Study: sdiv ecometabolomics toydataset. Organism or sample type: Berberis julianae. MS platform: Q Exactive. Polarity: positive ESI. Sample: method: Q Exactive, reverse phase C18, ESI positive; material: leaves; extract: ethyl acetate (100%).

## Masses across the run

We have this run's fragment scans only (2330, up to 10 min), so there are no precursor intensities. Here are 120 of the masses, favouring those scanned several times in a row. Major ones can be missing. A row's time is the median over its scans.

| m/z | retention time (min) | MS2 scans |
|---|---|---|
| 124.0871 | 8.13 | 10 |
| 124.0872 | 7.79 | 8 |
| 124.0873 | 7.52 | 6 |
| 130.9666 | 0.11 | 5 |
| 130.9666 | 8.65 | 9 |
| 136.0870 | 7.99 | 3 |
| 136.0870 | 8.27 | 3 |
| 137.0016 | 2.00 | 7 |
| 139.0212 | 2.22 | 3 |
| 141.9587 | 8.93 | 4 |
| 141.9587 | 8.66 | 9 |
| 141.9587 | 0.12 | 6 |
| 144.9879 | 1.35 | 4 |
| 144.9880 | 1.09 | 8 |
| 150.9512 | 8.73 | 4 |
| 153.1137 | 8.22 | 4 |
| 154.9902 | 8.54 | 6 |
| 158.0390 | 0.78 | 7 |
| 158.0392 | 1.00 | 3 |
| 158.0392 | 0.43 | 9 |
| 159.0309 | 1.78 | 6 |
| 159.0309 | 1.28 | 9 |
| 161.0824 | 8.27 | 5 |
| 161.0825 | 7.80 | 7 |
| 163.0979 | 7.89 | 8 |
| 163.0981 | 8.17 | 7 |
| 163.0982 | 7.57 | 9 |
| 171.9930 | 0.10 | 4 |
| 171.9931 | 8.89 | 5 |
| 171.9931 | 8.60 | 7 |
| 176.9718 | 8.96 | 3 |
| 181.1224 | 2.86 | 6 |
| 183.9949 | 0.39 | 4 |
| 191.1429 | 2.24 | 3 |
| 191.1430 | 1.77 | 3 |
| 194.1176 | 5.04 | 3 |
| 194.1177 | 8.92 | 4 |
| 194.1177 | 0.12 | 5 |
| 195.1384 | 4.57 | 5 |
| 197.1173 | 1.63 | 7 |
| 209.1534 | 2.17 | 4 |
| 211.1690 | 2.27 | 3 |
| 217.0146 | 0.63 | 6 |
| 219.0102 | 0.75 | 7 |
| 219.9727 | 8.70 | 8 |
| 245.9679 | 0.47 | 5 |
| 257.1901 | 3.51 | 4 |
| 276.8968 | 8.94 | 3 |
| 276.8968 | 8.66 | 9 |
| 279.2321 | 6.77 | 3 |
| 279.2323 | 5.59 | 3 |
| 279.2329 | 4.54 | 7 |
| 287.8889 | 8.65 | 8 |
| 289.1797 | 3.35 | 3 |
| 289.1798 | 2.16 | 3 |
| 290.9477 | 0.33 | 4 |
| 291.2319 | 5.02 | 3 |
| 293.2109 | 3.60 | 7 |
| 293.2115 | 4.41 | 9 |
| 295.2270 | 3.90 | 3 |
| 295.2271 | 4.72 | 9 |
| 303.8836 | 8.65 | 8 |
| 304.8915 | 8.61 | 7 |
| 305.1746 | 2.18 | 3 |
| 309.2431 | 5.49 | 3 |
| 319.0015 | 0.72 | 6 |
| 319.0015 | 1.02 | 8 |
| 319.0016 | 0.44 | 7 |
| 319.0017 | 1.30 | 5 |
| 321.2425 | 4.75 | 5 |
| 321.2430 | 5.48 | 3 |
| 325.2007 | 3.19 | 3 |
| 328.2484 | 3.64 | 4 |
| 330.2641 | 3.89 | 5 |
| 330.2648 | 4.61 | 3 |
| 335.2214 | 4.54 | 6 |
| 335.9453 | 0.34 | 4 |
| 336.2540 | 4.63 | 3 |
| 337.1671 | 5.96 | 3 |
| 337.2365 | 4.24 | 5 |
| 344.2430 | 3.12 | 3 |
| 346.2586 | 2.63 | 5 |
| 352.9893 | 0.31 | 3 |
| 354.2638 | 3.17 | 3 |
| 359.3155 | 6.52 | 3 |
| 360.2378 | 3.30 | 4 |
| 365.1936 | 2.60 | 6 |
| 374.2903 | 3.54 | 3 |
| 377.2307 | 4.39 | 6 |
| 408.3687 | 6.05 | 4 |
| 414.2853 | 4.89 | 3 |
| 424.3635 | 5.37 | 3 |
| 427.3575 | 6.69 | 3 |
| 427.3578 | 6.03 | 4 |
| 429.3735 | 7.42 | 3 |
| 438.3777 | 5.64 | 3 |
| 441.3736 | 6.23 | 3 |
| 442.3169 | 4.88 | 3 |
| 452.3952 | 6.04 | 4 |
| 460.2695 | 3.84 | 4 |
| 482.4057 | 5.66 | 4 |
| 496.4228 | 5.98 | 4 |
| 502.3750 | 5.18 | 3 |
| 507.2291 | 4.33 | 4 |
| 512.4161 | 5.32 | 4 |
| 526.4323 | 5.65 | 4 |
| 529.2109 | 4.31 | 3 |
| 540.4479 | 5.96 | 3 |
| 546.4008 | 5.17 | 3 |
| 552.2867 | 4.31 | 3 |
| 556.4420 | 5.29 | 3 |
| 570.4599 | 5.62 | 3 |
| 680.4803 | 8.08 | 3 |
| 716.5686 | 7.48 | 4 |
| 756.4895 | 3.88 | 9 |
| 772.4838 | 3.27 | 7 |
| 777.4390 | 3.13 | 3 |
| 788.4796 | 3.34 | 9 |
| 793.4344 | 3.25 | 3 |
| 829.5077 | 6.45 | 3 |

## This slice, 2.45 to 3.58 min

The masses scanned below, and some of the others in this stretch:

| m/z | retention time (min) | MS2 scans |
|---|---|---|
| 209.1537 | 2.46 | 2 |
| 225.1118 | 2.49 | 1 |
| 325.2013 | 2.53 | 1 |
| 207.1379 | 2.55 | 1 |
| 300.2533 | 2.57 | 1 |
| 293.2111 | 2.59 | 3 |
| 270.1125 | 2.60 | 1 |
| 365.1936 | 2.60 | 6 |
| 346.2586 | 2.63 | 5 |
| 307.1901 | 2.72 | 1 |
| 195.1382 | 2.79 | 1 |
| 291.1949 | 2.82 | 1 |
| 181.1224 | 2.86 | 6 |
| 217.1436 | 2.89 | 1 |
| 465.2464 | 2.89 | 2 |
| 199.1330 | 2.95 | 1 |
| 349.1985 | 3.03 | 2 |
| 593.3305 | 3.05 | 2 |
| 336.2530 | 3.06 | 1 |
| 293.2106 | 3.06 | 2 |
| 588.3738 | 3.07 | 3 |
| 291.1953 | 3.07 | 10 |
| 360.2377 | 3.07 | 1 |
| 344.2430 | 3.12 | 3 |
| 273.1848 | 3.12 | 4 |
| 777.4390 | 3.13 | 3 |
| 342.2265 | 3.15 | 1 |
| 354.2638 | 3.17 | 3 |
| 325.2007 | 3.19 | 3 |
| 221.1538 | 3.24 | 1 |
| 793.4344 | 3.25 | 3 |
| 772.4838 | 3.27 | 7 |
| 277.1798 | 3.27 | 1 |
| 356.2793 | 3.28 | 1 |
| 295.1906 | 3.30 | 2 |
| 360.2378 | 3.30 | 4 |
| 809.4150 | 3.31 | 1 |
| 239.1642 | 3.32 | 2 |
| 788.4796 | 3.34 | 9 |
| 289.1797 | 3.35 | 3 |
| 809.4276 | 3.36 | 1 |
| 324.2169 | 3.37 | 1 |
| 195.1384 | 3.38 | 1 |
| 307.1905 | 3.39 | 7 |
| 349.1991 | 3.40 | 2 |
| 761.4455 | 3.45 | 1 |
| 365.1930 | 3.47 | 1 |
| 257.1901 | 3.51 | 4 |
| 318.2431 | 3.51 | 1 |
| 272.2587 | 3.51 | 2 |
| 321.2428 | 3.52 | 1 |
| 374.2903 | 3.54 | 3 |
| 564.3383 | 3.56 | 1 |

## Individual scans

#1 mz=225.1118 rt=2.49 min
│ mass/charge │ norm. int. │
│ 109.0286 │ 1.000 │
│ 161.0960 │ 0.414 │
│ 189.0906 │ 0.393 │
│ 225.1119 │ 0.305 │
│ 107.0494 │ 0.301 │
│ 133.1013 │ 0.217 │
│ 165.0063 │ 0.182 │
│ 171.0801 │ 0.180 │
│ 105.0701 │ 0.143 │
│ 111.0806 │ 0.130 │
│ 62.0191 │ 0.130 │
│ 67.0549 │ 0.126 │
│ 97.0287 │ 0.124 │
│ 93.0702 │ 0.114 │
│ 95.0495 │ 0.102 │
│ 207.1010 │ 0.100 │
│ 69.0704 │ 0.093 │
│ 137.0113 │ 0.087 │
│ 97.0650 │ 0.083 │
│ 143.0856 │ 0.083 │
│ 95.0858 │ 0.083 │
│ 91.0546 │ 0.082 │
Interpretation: Ion C12H17O4+, likely [M+H]+ of C12H16O4; structure open.
Fragment ions:
- m/z 67.0549 C5H7+
- m/z 69.0704 C5H9+
- m/z 91.0546 C7H7+
- m/z 93.0702 C7H9+
- m/z 95.0495 C6H7O+
- m/z 95.0858 C7H11+
- m/z 97.0287 C5H5O2+
- m/z 97.0650 C6H9O+
- m/z 105.0701 C8H9+
- m/z 107.0494 C7H7O+
- m/z 109.0286 C6H5O2+
- m/z 111.0806 C7H11O+
- m/z 133.1013 C10H13+
- m/z 143.0856 C11H11+
- m/z 161.0960 C11H13O+
- m/z 171.0801 C12H11O+
- m/z 189.0906 C12H13O2+
- m/z 225.1119 precursor
Chance of each structure for C12H16O4 [M+H]+:
- 7-(2,5-dioxocyclopent-3-en-1-yl)heptanoic acid, O=C(O)CCCCCCC1C(=O)C=CC1=O 20%
- other 80%

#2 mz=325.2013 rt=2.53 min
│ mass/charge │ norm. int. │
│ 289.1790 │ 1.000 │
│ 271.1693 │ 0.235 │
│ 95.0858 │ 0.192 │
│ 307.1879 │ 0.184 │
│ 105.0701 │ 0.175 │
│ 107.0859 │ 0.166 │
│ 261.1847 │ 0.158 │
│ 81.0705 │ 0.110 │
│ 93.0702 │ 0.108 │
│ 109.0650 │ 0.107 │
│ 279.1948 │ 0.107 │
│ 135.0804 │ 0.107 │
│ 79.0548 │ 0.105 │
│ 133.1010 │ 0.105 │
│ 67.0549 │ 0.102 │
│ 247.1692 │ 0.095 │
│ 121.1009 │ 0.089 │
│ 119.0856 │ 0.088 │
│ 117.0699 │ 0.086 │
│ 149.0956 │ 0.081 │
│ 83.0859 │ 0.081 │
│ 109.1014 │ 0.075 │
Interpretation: Ion formula C18H29O5+; adduct and structure open.
Fragment ions:
- m/z 67.0549 C5H7+
- m/z 79.0548 C6H7+
- m/z 81.0705 C6H9+
- m/z 83.0859 C6H11+
- m/z 93.0702 C7H9+
- m/z 95.0858 C7H11+
- m/z 105.0701 C8H9+
- m/z 107.0859 C8H11+
- m/z 109.0650 C7H9O+
- m/z 109.1014 C8H13+
- m/z 117.0699 C9H9+
- m/z 119.0856 C9H11+
- m/z 121.1009 C9H13+
- m/z 133.1010 C10H13+
- m/z 135.0804 C9H11O+
- m/z 247.1692 C16H23O2+
- m/z 261.1847 C17H25O2+
- m/z 271.1693 C18H23O2+
- m/z 279.1948 C17H27O3+

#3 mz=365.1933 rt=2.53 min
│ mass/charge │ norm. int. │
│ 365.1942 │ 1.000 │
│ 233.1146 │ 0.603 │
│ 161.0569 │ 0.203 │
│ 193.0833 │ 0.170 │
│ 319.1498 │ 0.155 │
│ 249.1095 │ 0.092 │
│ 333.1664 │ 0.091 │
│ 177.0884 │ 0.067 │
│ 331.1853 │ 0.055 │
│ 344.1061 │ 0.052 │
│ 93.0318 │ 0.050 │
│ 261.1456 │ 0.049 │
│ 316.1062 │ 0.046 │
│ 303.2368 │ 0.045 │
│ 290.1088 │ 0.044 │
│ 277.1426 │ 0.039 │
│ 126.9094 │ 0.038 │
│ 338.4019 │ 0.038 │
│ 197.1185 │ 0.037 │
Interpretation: Ion C18H30NaO6+, likely [M+Na]+ of C18H30O6; structure open.
Fragment ions:
- m/z 93.0318 C4H6NaO+
- m/z 177.0884 C9H14NaO2+
- m/z 193.0833 C9H14NaO3+
- m/z 197.1185 C11H17O3+
- m/z 233.1146 C12H18NaO3+
- m/z 249.1095 C12H18NaO4+
- m/z 261.1456 C14H22NaO3+
- m/z 277.1426 C14H22NaO4+
- m/z 333.1664 C17H26NaO5+
- m/z 365.1942 precursor
Chance of each structure for C18H30O6 [M+Na]+:
- CCC1OC1C=CCCCC1(OC)CCC(C(C)C(=O)OC)OO1 (in silico) 7%
- other 93%

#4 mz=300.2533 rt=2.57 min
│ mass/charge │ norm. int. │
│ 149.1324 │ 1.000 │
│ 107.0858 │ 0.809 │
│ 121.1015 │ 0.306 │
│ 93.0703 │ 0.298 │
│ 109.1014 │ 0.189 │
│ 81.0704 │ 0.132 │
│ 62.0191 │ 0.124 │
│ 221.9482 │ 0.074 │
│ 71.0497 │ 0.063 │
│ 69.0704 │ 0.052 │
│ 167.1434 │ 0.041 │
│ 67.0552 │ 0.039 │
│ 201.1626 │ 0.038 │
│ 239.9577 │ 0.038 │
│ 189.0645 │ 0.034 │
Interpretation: Ion C17H34NO3+, likely [M+NH4]+ of C17H30O3; structure open.
Fragment ions:
- m/z 69.0704 C5H9+
- m/z 71.0497 C4H7O+
- m/z 81.0704 C6H9+
- m/z 93.0703 C7H9+
- m/z 107.0858 C8H11+
- m/z 109.1014 C8H13+
- m/z 121.1015 C9H13+
- m/z 149.1324 C11H17+
- m/z 167.1434 C11H19O+

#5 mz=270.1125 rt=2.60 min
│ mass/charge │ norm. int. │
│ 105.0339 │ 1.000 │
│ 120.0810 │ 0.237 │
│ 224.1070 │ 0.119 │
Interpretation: Likely N-Benzoyl-l-phenylalanine, O=C(NC(Cc1ccccc1)C(=O)O)c1ccccc1 (C16H15NO3, [M+H]+). Class: Carboxylic acids and derivatives.
Fragment ions:
- m/z 105.0339 C7H5O+ benzoyl
- m/z 120.0810 C8H10N+ phenylalanine immonium
- m/z 224.1070 C15H14NO+
Chance of each structure for C16H15NO3 [M+H]+:
- N-Benzoyl-l-phenylalanine, O=C(NC(Cc1ccccc1)C(=O)O)c1ccccc1 86%
- other 14%

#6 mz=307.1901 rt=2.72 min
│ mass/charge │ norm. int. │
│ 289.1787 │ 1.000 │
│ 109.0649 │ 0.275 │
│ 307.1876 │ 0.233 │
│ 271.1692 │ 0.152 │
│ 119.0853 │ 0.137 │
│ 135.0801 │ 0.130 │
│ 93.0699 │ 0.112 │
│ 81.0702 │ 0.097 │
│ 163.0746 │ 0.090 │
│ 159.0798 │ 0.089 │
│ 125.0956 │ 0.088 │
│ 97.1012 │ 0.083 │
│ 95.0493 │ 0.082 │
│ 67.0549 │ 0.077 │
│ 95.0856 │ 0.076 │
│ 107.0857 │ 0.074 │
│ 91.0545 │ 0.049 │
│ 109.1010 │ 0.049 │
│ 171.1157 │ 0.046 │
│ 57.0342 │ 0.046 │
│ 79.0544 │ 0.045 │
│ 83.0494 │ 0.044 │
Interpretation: Ion formula C18H27O4+; adduct and structure open.

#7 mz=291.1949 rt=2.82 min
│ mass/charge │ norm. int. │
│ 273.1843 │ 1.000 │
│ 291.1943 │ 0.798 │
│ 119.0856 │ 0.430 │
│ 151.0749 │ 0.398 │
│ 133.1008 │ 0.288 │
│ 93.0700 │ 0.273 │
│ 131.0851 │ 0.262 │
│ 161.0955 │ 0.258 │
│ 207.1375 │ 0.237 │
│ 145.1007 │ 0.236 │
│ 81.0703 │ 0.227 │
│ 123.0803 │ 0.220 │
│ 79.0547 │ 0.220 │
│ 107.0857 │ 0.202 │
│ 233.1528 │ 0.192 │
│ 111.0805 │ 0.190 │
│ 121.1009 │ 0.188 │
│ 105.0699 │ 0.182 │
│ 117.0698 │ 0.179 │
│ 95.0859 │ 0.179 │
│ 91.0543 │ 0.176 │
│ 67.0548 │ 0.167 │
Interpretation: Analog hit: 8-[3-oxo-2-[(E)-pent-2-enyl]cyclopenten-1-yl]octanoic acid | CCC=CCC1=C(CCCCCCCC(=O)O)CCC1=O | [M+H]+ | delta -2.0157 | -H2. 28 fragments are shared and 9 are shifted. Likely C18H26O3, observed as [M+H]+. Probably two fewer hydrogens (one more ring or double bond); the site is not known. Treat the relationship as a lead only.
Fragment ions:
- m/z 79.0547 C6H7+
- m/z 81.0703 C6H9+
- m/z 91.0543 C7H7+
- m/z 93.0700 C7H9+
- m/z 95.0859 C7H11+
- m/z 105.0699 C8H9+
- m/z 107.0857 C8H11+
- m/z 117.0698 C9H9+
- m/z 119.0856 C9H11+
- m/z 121.1009 C9H13+
- m/z 123.0803 C8H11O+
- m/z 131.0851 C10H11+
- m/z 133.1008 C10H13+
- m/z 273.1843 C18H25O2+
- m/z 291.1943 precursor

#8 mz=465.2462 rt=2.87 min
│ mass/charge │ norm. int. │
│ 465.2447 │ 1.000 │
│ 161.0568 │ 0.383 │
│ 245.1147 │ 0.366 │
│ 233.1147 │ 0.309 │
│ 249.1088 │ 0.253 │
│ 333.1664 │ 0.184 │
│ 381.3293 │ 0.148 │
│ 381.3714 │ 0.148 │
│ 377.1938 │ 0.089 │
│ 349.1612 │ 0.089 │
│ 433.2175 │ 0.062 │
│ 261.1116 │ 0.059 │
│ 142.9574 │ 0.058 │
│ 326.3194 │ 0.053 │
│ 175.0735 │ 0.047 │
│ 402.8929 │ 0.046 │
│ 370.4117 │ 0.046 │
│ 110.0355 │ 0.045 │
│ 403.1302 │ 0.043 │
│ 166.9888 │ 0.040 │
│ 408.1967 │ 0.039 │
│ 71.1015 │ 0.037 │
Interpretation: No formula scored well. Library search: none.

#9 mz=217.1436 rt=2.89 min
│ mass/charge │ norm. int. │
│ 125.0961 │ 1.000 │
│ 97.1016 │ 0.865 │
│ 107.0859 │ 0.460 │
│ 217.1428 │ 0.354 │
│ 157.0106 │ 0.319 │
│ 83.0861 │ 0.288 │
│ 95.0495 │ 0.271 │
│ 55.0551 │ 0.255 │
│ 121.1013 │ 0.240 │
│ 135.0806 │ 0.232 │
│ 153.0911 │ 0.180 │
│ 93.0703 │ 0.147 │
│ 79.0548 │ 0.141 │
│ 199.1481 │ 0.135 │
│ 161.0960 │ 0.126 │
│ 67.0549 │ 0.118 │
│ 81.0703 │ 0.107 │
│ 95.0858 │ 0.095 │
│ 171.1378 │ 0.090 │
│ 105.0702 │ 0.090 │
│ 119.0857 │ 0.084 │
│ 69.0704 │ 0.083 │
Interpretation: Ion C11H21O4+, likely [M+H]+ of C11H20O4; structure open.
Fragment ions:
- m/z 55.0551 C4H7+
- m/z 67.0549 C5H7+
- m/z 69.0704 C5H9+
- m/z 79.0548 C6H7+
- m/z 81.0703 C6H9+
- m/z 83.0861 C6H11+
- m/z 93.0703 C7H9+
- m/z 95.0495 C6H7O+
- m/z 95.0858 C7H11+
- m/z 97.1016 C7H13+
- m/z 105.0702 C8H9+
- m/z 107.0859 C8H11+
- m/z 119.0857 C9H11+
- m/z 121.1013 C9H13+
- m/z 125.0961 C8H13O+
- m/z 135.0806 C9H11O+
- m/z 153.0911 C9H13O2+
- m/z 171.1378 C10H19O2+
- m/z 217.1428 precursor
Chance of each structure for C11H20O4 [M+H]+:
- Dimethyl azelate, COC(=O)CCCCCCCC(=O)OC 16%
- azelaic acid monoethyl ester, CCOC(=O)CCCCCCCC(=O)O 7%
- 10-Methoxy-10-oxodecanoic acid, COC(=O)CCCCCCCCC(=O)O 6%
- other 71%

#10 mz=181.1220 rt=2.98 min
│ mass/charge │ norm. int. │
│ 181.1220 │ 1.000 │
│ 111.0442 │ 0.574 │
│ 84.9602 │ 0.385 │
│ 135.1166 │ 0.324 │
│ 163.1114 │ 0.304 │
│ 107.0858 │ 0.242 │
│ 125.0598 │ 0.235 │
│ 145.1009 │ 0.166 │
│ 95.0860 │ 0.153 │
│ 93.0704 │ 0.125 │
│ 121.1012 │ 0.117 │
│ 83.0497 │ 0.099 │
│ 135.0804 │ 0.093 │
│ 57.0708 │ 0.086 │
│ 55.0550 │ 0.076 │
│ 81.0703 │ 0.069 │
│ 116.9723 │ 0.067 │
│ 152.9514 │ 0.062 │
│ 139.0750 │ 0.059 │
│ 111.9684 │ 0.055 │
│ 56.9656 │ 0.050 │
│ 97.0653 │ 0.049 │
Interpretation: Ion formula C11H17O2+; adduct and structure open.
Fragment ions:
- m/z 55.0550 C4H7+
- m/z 57.0708 C4H9+
- m/z 81.0703 C6H9+
- m/z 83.0497 C5H7O+
- m/z 93.0704 C7H9+
- m/z 95.0860 C7H11+
- m/z 97.0653 C6H9O+
- m/z 107.0858 C8H11+
- m/z 111.0442 C6H7O2+
- m/z 121.1012 C9H13+
- m/z 125.0598 C7H9O2+
- m/z 135.0804 C9H11O+
- m/z 135.1166 C10H15+
- m/z 139.0750 C8H11O2+
- m/z 145.1009 C11H13+
- m/z 163.1114 C11H15O+
- m/z 181.1220 precursor

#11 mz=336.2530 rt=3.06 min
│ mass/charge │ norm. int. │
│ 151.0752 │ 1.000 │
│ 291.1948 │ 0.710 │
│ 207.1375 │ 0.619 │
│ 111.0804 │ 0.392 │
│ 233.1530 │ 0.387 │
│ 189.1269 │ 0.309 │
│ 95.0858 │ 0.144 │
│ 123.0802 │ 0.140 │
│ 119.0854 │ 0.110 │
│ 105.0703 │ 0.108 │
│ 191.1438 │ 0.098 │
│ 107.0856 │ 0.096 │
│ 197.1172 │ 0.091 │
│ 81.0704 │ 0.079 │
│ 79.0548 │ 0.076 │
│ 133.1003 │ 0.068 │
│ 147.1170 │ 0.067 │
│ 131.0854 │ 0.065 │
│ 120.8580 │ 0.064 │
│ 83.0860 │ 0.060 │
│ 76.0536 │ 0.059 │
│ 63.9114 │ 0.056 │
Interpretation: Ion formula C20H34NO3+; adduct and structure open.
Fragment ions:
- m/z 79.0548 C6H7+
- m/z 81.0704 C6H9+
- m/z 83.0860 C6H11+
- m/z 95.0858 C7H11+
- m/z 105.0703 C8H9+
- m/z 107.0856 C8H11+
- m/z 111.0804 C7H11O+
- m/z 119.0854 C9H11+
- m/z 123.0802 C8H11O+
- m/z 131.0854 C10H11+
- m/z 147.1170 C11H15+
- m/z 151.0752 C9H11O2+
- m/z 189.1269 C13H17O+
- m/z 191.1438 C13H19O+
- m/z 197.1172 C11H17O3+
- m/z 207.1375 C13H19O2+
- m/z 233.1530 C15H21O2+
- m/z 291.1948 C18H27O3+

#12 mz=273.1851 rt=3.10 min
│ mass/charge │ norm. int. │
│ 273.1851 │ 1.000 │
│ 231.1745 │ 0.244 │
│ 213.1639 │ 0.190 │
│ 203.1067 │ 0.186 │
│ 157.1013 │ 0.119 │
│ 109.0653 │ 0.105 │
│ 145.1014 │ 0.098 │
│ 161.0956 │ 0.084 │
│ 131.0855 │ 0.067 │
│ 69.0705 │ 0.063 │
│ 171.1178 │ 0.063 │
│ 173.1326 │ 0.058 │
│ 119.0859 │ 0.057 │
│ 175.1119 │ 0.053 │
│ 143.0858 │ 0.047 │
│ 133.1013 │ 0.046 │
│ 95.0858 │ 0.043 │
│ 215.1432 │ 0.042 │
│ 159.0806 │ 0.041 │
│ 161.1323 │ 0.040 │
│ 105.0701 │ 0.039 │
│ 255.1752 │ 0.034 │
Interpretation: Ion formula C18H25O2+; adduct and structure open.
Fragment ions:
- m/z 69.0705 C5H9+
- m/z 95.0858 C7H11+
- m/z 105.0701 C8H9+
- m/z 109.0653 C7H9O+
- m/z 119.0859 C9H11+
- m/z 131.0855 C10H11+
- m/z 133.1013 C10H13+
- m/z 143.0858 C11H11+
- m/z 145.1014 C11H13+
- m/z 157.1013 C12H13+
- m/z 159.0806 C11H11O+
- m/z 161.1323 C12H17+
- m/z 171.1178 C13H15+
- m/z 173.1326 C13H17+
- m/z 175.1119 C12H15O+
- m/z 203.1067 C13H15O2+
- m/z 213.1639 C16H21+
- m/z 215.1432 C15H19O+
- m/z 231.1745 C16H23O+
- m/z 255.1752 C18H23O+
- m/z 273.1851 precursor

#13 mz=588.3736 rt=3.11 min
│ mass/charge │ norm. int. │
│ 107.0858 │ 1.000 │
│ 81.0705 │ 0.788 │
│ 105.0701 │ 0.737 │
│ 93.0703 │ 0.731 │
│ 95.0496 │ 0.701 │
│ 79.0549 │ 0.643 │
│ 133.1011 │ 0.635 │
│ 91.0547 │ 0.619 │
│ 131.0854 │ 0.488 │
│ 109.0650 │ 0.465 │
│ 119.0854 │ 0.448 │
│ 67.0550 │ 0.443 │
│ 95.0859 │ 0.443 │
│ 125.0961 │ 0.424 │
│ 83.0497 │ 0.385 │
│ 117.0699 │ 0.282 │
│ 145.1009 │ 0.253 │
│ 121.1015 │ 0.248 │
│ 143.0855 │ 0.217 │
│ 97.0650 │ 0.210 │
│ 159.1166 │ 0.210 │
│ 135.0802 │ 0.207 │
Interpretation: Ion C30H54NO10+, likely [M+NH4]+ of C30H50O10; structure open.
Fragment ions:
- m/z 67.0550 C5H7+
- m/z 79.0549 C6H7+
- m/z 81.0705 C6H9+
- m/z 83.0497 C5H7O+
- m/z 91.0547 C7H7+
- m/z 93.0703 C7H9+
- m/z 95.0496 C6H7O+
- m/z 95.0859 C7H11+
- m/z 97.0650 C6H9O+
- m/z 105.0701 C8H9+
- m/z 107.0858 C8H11+
- m/z 109.0650 C7H9O+
- m/z 117.0699 C9H9+
- m/z 119.0854 C9H11+
- m/z 121.1015 C9H13+
- m/z 125.0961 C8H13O+
- m/z 131.0854 C10H11+
- m/z 133.1011 C10H13+
- m/z 135.0802 C9H11O+
- m/z 143.0855 C11H11+
- m/z 145.1009 C11H13+
- m/z 159.1166 C12H15+

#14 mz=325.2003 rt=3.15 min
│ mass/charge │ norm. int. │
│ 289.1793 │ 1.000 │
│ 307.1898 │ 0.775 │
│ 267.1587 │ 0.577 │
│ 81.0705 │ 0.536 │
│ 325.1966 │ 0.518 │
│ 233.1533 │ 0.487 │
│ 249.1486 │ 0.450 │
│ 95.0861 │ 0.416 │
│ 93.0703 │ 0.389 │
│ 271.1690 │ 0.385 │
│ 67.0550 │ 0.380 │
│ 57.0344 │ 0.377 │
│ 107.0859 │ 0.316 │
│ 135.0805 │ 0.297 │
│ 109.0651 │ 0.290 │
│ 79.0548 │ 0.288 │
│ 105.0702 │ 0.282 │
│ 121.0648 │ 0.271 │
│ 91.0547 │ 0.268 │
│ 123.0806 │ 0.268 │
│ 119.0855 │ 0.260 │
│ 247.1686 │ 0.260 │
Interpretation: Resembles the [M+H-2H2O]+ spectrum of FA 18:2;O3 (m/z 293.2111); the precursor differs by +O2. (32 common, 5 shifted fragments) Ion formula C18H29O5+. Treat the relationship as a lead only.
Fragment ions:
- m/z 67.0550 C5H7+
- m/z 79.0548 C6H7+
- m/z 81.0705 C6H9+
- m/z 91.0547 C7H7+
- m/z 93.0703 C7H9+
- m/z 95.0861 C7H11+
- m/z 105.0702 C8H9+
- m/z 107.0859 C8H11+
- m/z 109.0651 C7H9O+
- m/z 119.0855 C9H11+
- m/z 121.0648 C8H9O+
- m/z 123.0806 C8H11O+
- m/z 135.0805 C9H11O+
- m/z 271.1690 C18H23O2+
- m/z 289.1793 C18H25O3+
- m/z 307.1898 C18H27O4+

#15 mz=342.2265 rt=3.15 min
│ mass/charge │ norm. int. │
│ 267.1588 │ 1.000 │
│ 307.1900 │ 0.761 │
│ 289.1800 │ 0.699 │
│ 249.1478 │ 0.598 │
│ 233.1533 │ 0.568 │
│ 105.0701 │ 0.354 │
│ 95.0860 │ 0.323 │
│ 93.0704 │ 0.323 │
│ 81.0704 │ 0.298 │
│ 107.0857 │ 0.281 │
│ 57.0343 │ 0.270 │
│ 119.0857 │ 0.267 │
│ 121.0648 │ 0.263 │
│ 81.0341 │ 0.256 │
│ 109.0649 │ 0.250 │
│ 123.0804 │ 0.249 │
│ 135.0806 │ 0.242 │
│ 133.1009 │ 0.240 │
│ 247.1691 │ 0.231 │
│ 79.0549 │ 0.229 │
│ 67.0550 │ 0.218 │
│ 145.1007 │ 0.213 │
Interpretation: Ion C18H32NO5+, likely [M+NH4]+ of C18H28O5; structure open.
Fragment ions:
- m/z 57.0343 C3H5O+
- m/z 67.0550 C5H7+
- m/z 79.0549 C6H7+
- m/z 81.0341 C5H5O+
- m/z 81.0704 C6H9+
- m/z 93.0704 C7H9+
- m/z 95.0860 C7H11+
- m/z 105.0701 C8H9+
- m/z 107.0857 C8H11+
- m/z 109.0649 C7H9O+
- m/z 119.0857 C9H11+
- m/z 121.0648 C8H9O+
- m/z 123.0804 C8H11O+
- m/z 133.1009 C10H13+
- m/z 135.0806 C9H11O+
- m/z 233.1533 C15H21O2+
- m/z 247.1691 C16H23O2+
- m/z 267.1588 C15H23O4+
- m/z 289.1800 C18H25O3+
- m/z 307.1900 C18H27O4+

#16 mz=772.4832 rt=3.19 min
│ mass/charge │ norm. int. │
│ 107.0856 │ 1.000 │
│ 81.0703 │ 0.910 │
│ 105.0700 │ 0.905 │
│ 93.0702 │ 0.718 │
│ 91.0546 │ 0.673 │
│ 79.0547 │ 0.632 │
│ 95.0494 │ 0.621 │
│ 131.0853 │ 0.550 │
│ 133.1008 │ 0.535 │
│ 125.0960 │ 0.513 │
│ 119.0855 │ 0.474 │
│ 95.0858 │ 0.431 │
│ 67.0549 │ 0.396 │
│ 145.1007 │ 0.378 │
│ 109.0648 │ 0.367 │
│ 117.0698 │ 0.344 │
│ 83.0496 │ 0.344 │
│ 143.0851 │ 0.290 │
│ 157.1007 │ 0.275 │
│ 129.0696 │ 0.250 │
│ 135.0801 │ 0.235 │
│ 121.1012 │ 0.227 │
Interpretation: Ion C40H70NO13+, likely [M+NH4]+ of C40H66O13; structure open.
Fragment ions:
- m/z 67.0549 C5H7+
- m/z 79.0547 C6H7+
- m/z 81.0703 C6H9+
- m/z 83.0496 C5H7O+
- m/z 91.0546 C7H7+
- m/z 93.0702 C7H9+
- m/z 95.0494 C6H7O+
- m/z 95.0858 C7H11+
- m/z 105.0700 C8H9+
- m/z 107.0856 C8H11+
- m/z 109.0648 C7H9O+
- m/z 117.0698 C9H9+
- m/z 119.0855 C9H11+
- m/z 121.1012 C9H13+
- m/z 125.0960 C8H13O+
- m/z 129.0696 C10H9+
- m/z 131.0853 C10H11+
- m/z 133.1008 C10H13+
- m/z 135.0801 C9H11O+
- m/z 143.0851 C11H11+
- m/z 145.1007 C11H13+
Chance of each structure for C40H66O13 [M+NH4]+:
- Laidlomycin propionate, CCC(=O)OCC1(O)OC(C2CC(C)C(C3(C)CCC(C4(C)CCC5(CC(O)C(C)C(C(C)C(OC(=O)CC)C(C)C(=O)O)O5)O4)O3)O2)C(C)CC1C 47%
- COC1CC(CC2CCC(C)C(C(C)C(=O)O)O2)OC2(OC(C)(C3CCC(C)(C4OC(C5OC(C)(O)C(C)C(O)C5C)CC4C(=O)O)O3)CC2C)C1C 5%
- Grisorixin G1, COC1CC(CC2CCC(C)C(C(C)C(=O)O)O2)OC2(OC(C)(C3CCC(C)(C4OC(C5OC(C)(O)C(C)CC5C(=O)O)CC4CO)O3)CC2C)C1C 5%
- COC1CC(CC2CCC(C)C(C(C)C(=O)O)O2)OC2(OC(C)(C3CCC(C)(C4OC(C5OC(C)(O)C(C)(O)CC5C(=O)O)CC4C)O3)CC2C)C1C 4%
- CCC(=O)OC1CC2(CCC(C)(C3CCC(C)(C4OC(C5OC(O)(CO)C(C)CC5C)CC4C)O3)O2)OC(C(C)C(OC(=O)CC)C(C)C(=O)O)C1C 3%
- other 36%

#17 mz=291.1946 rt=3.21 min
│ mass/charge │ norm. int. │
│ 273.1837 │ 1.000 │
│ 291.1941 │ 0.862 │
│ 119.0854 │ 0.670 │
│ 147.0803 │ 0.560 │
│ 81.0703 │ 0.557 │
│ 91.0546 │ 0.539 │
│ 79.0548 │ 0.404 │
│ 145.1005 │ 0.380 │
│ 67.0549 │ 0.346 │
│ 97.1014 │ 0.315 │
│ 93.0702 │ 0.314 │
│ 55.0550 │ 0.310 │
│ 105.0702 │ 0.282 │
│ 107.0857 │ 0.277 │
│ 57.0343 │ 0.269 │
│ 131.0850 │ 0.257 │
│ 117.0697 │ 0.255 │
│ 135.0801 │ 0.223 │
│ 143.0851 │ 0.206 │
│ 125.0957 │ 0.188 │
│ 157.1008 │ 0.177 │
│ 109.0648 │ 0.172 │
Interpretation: Precursor loses H2O to 273.1837. Small ions: 157.1008 C12H13+, 119.0854 C9H11+, 117.0697 C9H9+, 107.0857 C8H11+, 105.0702 C8H9+, 97.1014 C7H13+, 93.0702 C7H9+, 91.0546 C7H7+, 81.0703 C6H9+, 79.0548 C6H7+, 67.0549 C5H7+, 57.0343 C3H5O+, 55.0550 C4H7+. Often a marker: 91.0546 (benzyl or tropylium); isomers are possible. No formula scored well. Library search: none.

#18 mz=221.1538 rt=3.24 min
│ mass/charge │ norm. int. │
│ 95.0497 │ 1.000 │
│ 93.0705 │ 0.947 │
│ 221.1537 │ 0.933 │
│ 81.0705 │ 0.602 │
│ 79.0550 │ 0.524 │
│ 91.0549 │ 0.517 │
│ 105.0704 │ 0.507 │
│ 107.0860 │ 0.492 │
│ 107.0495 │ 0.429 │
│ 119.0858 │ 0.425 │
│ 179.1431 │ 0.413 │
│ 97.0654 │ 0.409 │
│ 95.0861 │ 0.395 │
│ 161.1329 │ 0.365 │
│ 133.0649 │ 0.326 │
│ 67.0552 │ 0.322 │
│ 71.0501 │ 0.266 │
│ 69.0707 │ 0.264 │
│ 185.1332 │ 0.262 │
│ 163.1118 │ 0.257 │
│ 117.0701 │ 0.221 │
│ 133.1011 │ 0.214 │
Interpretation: Ion formula C14H21O2+; adduct and structure open.
Fragment ions:
- m/z 67.0552 C5H7+
- m/z 69.0707 C5H9+
- m/z 71.0501 C4H7O+
- m/z 79.0550 C6H7+
- m/z 81.0705 C6H9+
- m/z 91.0549 C7H7+
- m/z 93.0705 C7H9+
- m/z 95.0497 C6H7O+
- m/z 95.0861 C7H11+
- m/z 97.0654 C6H9O+
- m/z 105.0704 C8H9+
- m/z 107.0495 C7H7O+
- m/z 107.0860 C8H11+
- m/z 117.0701 C9H9+
- m/z 119.0858 C9H11+
- m/z 133.0649 C9H9O+
- m/z 133.1011 C10H13+
- m/z 161.1329 C12H17+
- m/z 163.1118 C11H15O+
- m/z 179.1431 C12H19O+
- m/z 185.1332 C14H17+
- m/z 221.1537 precursor

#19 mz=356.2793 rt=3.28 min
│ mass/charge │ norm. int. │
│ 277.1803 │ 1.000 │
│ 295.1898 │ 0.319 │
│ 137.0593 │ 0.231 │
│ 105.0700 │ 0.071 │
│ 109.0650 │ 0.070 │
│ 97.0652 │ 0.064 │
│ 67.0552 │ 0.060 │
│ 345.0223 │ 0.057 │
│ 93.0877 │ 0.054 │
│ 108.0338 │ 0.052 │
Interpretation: Small ions: 105.0700 C8H9+, 67.0552 C5H7+. Candidate ion formulas, none certain: C20H38NO4+ 0.22. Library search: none.

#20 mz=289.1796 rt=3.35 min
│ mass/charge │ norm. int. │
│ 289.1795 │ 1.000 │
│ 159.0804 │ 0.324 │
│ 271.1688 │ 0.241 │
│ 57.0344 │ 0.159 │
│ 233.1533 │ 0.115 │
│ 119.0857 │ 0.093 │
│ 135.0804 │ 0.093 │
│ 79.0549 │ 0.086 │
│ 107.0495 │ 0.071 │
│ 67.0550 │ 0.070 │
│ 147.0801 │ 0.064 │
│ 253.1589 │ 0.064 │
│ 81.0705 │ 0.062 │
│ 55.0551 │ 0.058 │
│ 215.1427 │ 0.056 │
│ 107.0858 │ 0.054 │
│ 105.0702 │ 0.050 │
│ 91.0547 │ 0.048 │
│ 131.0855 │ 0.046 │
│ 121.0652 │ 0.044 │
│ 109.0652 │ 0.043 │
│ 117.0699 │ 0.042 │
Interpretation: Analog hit: Prostaglandin A1 | CCCCCC(O)C=CC1C=CC(=O)C1CCCCCCC(=O)O | [M+H-H2O]+ | delta -30.0470 | -C2H6. 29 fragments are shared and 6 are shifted. That gives C18H25O3+. The formula is firmer than the structure.
Fragment ions:
- m/z 55.0551 C4H7+
- m/z 67.0550 C5H7+
- m/z 79.0549 C6H7+
- m/z 81.0705 C6H9+
- m/z 91.0547 C7H7+
- m/z 105.0702 C8H9+
- m/z 107.0495 C7H7O+
- m/z 107.0858 C8H11+
- m/z 109.0652 C7H9O+
- m/z 117.0699 C9H9+
- m/z 119.0857 C9H11+
- m/z 121.0652 C8H9O+
- m/z 131.0855 C10H11+
- m/z 135.0804 C9H11O+
- m/z 147.0801 C10H11O+
- m/z 159.0804 C11H11O+
- m/z 253.1589 C18H21O+
- m/z 271.1688 C18H23O2+
- m/z 289.1795 precursor

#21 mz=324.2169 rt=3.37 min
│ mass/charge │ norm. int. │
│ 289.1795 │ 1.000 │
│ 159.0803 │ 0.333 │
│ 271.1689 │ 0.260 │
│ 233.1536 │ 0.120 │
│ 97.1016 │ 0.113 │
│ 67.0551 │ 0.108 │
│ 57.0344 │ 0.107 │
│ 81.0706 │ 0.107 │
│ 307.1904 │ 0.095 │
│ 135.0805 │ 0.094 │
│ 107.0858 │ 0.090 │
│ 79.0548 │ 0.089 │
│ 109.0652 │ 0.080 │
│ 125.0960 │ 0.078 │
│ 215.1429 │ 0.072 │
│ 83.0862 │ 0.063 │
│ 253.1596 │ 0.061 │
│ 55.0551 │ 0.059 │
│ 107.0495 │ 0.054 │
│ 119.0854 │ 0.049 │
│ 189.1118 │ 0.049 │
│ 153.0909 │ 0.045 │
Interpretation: Ion formula C18H30NO4+; adduct and structure open.
Fragment ions:
- m/z 55.0551 C4H7+
- m/z 57.0344 C3H5O+
- m/z 67.0551 C5H7+
- m/z 79.0548 C6H7+
- m/z 81.0706 C6H9+
- m/z 83.0862 C6H11+
- m/z 97.1016 C7H13+
- m/z 107.0495 C7H7O+
- m/z 107.0858 C8H11+
- m/z 109.0652 C7H9O+
- m/z 119.0854 C9H11+
- m/z 125.0960 C8H13O+
- m/z 135.0805 C9H11O+
- m/z 153.0909 C9H13O2+
- m/z 159.0803 C11H11O+
- m/z 189.1118 C9H17O4+
- m/z 215.1429 C15H19O+
- m/z 233.1536 C15H21O2+
- m/z 253.1596 C18H21O+
- m/z 271.1689 C18H23O2+
- m/z 289.1795 C18H25O3+
- m/z 307.1904 C18H27O4+

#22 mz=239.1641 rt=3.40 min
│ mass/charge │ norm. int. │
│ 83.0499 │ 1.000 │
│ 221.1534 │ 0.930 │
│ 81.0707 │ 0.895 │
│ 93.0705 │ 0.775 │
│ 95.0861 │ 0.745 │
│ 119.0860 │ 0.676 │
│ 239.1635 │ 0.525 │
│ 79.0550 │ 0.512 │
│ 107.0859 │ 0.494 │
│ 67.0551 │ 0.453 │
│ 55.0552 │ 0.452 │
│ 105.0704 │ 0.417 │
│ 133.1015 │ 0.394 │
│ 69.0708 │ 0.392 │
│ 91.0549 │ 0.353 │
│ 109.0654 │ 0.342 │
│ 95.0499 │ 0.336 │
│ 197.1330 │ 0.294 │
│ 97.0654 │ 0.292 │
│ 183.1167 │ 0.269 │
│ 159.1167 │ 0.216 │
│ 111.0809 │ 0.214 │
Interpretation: Ion formula C14H23O3+; adduct and structure open.
Fragment ions:
- m/z 55.0552 C4H7+
- m/z 67.0551 C5H7+
- m/z 69.0708 C5H9+
- m/z 79.0550 C6H7+
- m/z 81.0707 C6H9+
- m/z 83.0499 C5H7O+
- m/z 91.0549 C7H7+
- m/z 93.0705 C7H9+
- m/z 95.0499 C6H7O+
- m/z 95.0861 C7H11+
- m/z 97.0654 C6H9O+
- m/z 105.0704 C8H9+
- m/z 107.0859 C8H11+
- m/z 109.0654 C7H9O+
- m/z 111.0809 C7H11O+
- m/z 119.0860 C9H11+
- m/z 133.1015 C10H13+
- m/z 159.1167 C12H15+
- m/z 221.1534 C14H21O2+
- m/z 239.1635 precursor

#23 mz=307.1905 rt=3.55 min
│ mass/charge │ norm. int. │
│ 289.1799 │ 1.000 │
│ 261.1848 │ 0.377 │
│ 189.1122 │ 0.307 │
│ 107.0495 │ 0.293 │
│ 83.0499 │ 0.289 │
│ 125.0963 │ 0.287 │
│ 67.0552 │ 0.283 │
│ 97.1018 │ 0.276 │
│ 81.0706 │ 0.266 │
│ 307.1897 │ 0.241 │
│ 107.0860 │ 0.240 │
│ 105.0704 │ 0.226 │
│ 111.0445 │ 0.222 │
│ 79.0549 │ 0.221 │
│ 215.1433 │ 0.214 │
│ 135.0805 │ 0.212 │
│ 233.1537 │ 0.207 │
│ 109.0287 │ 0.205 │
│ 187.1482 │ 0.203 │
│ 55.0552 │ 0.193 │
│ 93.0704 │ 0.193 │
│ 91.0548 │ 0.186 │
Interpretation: A weak lead: FA 18:5;O2, C18H26O4, [M+H]+.
Fragment ions:
- m/z 55.0552 C4H7+
- m/z 67.0552 C5H7+
- m/z 79.0549 C6H7+
- m/z 81.0706 C6H9+
- m/z 83.0499 C5H7O+
- m/z 91.0548 C7H7+
- m/z 93.0704 C7H9+
- m/z 97.1018 C7H13+
- m/z 105.0704 C8H9+
- m/z 107.0495 C7H7O+
- m/z 107.0860 C8H11+
- m/z 109.0287 C6H5O2+
- m/z 111.0445 C6H7O2+
- m/z 125.0963 C8H13O+
- m/z 135.0805 C9H11O+
- m/z 187.1482 C14H19+
- m/z 189.1122 C9H17O4+
- m/z 215.1433 C15H19O+
- m/z 233.1537 C15H21O2+
- m/z 261.1848 C17H25O2+
- m/z 289.1799 C18H25O3+
- m/z 307.1897 precursor

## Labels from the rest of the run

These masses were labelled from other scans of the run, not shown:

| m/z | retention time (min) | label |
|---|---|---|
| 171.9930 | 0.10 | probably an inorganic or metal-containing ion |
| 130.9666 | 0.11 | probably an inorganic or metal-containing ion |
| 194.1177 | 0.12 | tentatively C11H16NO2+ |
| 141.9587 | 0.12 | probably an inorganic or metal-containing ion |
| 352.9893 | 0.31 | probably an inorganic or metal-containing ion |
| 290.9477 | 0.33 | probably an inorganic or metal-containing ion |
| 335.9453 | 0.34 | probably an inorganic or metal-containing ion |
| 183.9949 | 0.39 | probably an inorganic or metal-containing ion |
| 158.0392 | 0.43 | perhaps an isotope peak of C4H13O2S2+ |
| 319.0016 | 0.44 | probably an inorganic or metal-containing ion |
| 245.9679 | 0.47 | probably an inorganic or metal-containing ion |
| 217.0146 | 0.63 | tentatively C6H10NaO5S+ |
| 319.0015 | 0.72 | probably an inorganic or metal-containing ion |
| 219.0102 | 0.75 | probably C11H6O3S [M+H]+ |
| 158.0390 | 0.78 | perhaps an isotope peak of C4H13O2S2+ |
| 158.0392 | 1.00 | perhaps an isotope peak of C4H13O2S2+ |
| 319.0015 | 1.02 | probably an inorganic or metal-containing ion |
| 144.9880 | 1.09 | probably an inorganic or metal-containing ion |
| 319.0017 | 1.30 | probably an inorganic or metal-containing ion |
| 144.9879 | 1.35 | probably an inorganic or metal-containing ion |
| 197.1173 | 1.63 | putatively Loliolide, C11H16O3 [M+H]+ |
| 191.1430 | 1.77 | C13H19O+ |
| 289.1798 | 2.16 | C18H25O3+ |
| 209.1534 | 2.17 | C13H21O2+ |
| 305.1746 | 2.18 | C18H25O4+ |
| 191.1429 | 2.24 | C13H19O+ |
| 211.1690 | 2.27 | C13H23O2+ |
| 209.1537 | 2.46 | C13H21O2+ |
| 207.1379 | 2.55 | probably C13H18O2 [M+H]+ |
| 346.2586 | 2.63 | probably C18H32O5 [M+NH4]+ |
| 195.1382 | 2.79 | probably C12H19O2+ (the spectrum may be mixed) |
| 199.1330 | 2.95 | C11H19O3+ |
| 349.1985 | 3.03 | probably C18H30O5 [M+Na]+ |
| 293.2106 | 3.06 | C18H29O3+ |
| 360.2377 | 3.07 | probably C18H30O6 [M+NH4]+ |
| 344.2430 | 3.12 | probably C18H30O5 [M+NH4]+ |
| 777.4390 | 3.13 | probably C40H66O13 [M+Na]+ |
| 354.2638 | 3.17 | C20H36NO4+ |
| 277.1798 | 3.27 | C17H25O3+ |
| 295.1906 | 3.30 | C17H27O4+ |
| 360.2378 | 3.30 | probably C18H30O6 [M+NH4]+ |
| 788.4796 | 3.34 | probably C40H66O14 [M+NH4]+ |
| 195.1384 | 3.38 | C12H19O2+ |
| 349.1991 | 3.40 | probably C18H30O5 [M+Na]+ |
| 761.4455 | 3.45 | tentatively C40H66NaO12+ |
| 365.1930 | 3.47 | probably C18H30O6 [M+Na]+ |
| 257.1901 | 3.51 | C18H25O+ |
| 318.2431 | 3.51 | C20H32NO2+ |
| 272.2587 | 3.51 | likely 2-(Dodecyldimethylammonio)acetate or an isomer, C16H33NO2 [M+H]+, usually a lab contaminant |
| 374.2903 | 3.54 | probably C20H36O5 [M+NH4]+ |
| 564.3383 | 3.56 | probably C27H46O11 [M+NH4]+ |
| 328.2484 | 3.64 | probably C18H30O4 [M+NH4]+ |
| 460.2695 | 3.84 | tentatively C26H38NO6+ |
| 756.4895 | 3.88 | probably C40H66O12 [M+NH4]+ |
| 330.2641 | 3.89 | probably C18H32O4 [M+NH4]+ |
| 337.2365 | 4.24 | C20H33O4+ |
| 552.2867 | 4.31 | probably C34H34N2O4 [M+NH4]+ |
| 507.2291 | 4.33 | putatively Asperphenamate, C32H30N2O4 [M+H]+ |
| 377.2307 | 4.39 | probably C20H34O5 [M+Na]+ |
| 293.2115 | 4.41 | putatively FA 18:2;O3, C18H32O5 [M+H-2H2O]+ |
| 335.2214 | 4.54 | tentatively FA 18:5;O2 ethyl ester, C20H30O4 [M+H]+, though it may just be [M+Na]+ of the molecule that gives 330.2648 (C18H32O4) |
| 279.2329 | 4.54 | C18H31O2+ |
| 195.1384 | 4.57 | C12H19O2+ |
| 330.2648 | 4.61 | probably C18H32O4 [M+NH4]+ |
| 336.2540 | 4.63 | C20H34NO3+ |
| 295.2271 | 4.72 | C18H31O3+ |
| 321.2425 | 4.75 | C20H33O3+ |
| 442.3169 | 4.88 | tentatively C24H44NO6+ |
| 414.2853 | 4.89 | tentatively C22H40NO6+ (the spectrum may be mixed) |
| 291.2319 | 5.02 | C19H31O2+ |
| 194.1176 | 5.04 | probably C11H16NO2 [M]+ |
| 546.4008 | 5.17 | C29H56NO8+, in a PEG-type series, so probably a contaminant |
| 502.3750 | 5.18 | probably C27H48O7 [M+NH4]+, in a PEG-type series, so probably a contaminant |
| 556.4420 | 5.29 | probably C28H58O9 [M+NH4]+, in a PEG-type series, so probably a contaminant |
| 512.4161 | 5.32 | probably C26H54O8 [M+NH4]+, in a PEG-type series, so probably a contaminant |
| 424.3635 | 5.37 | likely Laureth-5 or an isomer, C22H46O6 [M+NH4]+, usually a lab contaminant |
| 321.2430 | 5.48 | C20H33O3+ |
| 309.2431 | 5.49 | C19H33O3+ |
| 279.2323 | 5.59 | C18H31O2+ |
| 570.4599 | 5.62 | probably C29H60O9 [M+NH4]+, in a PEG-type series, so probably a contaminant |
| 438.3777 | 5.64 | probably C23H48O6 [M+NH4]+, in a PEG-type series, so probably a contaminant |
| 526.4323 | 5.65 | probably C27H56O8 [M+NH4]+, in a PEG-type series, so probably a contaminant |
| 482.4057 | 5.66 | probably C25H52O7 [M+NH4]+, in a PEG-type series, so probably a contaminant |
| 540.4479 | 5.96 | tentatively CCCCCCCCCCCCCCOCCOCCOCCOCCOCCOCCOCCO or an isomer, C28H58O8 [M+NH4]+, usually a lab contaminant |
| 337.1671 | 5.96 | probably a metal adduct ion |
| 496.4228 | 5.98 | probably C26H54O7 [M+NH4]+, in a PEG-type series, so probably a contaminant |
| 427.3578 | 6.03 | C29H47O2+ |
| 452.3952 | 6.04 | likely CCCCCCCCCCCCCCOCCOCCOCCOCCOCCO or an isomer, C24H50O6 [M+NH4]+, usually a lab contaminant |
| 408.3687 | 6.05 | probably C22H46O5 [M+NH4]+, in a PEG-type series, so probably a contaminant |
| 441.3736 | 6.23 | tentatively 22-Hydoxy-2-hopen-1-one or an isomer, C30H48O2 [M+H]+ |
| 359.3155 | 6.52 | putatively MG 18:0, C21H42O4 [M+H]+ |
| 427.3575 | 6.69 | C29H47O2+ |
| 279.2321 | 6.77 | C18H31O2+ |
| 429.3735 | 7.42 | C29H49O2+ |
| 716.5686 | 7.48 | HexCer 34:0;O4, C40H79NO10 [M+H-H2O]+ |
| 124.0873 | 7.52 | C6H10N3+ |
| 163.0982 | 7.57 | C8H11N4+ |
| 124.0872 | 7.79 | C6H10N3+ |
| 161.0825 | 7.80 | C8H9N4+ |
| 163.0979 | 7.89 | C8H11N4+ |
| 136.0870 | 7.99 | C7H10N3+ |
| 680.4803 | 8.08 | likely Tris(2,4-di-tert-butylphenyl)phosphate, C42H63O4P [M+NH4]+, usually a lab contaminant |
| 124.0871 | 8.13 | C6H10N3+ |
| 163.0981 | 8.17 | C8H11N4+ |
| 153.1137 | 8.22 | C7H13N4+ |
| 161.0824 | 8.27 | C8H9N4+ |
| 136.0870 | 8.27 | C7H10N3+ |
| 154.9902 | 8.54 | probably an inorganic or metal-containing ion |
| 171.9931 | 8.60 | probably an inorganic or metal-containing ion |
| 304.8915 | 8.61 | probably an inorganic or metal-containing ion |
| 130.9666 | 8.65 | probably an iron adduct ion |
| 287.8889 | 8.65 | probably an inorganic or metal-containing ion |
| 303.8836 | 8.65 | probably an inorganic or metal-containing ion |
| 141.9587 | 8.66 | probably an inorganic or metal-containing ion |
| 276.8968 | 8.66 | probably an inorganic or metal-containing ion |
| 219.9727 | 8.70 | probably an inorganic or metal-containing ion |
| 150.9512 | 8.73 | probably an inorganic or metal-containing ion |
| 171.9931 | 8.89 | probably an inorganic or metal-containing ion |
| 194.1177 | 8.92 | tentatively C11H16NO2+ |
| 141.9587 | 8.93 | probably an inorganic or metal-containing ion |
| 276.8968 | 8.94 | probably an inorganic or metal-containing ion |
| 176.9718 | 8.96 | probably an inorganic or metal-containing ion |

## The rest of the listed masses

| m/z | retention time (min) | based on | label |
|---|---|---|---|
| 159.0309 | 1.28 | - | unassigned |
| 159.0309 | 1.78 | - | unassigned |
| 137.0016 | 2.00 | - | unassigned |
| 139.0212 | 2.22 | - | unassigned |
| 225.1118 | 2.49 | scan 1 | probably C12H16O4 [M+H]+ |
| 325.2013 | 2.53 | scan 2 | C18H29O5+ |
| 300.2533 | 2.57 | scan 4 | probably C17H30O3 [M+NH4]+ |
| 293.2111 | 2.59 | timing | probably [M+H-2H2O]+ of the molecule that gives 346.2586 (C18H32O5) |
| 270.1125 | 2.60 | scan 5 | likely N-Benzoyl-l-phenylalanine, C16H15NO3 [M+H]+ |
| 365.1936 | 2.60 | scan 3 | probably C18H30O6 [M+Na]+ |
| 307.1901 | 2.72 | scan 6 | probably C18H27O4+ |
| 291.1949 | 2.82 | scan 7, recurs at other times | probably C18H26O3 [M+H]+ (perhaps background, or a peak's tail) |
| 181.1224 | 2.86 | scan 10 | C11H17O2+ |
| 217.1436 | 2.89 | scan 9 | probably C11H20O4 [M+H]+ |
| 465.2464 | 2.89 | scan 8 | unassigned |
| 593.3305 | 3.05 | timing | probably [M+Na]+ of the molecule that gives 588.3738 (C30H50O10) |
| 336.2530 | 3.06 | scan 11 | C20H34NO3+ |
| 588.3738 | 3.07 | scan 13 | probably C30H50O10 [M+NH4]+ |
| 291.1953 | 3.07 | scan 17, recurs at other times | unassigned (perhaps background, or a peak's tail) |
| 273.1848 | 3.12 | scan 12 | C18H25O2+ |
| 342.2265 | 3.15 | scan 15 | probably C18H28O5 [M+NH4]+ |
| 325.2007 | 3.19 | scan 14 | C18H29O5+ |
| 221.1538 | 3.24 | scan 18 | C14H21O2+ |
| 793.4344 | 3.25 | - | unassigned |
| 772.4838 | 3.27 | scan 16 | probably C40H66O13 [M+NH4]+ |
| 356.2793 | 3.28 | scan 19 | unassigned |
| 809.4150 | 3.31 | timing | probably [M+K]+ of the molecule that gives 788.4796 (C40H66O14) |
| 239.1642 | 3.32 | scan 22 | C14H23O3+ |
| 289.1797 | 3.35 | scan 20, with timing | probably [M+H-H2O]+ of the molecule that gives 307.1905 (tentatively FA 18:5;O2) |
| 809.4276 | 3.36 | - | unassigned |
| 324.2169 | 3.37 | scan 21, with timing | probably [M+NH4]+ of the molecule that gives 307.1905 (tentatively FA 18:5;O2) |
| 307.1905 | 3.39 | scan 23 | tentatively FA 18:5;O2, C18H26O4 [M+H]+ |
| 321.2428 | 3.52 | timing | probably [M+H-2H2O]+ of the molecule that gives 374.2903 (C20H36O5) |
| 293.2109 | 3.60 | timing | probably [M+H-H2O]+ of the molecule that gives 328.2484 (C18H30O4) |
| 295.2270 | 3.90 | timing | probably [M+H-H2O]+ of the molecule that gives 330.2641 (C18H32O4) |
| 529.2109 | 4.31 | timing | probably [M+Na]+ of the molecule that gives 507.2291 (putatively Asperphenamate) |
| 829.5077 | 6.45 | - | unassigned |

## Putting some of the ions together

- At 2.63 min, 2 masses probably come from one molecule, C18H32O5: 346.2586 [M+NH4]+ and 293.2111 [M+H-2H2O]+.
- At 3.07 min, 2 masses probably come from one molecule, C30H50O10: 588.3738 [M+NH4]+ and 593.3305 [M+Na]+.
- At 3.34 min, 2 masses probably come from one molecule, C40H66O14: 788.4796 [M+NH4]+ and 809.4150 [M+K]+.
- At 3.39 min, 3 masses probably come from one molecule, tentatively FA 18:5;O2 (C18H26O4): 307.1905 [M+H]+, 324.2169 [M+NH4]+ and 289.1797 [M+H-H2O]+.
- At 3.54 min, 2 masses probably come from one molecule, C20H36O5: 374.2903 [M+NH4]+ and 321.2428 [M+H-2H2O]+.
- At 3.64 min, 2 masses probably come from one molecule, C18H30O4: 328.2484 [M+NH4]+ and 293.2109 [M+H-H2O]+.
- At 3.89 min, 2 masses probably come from one molecule, C18H32O4: 330.2641 [M+NH4]+ and 295.2270 [M+H-H2O]+.
- At 4.33 min, 2 masses probably come from one molecule, putatively Asperphenamate (C32H30N2O4): 507.2291 [M+H]+ and 529.2109 [M+Na]+.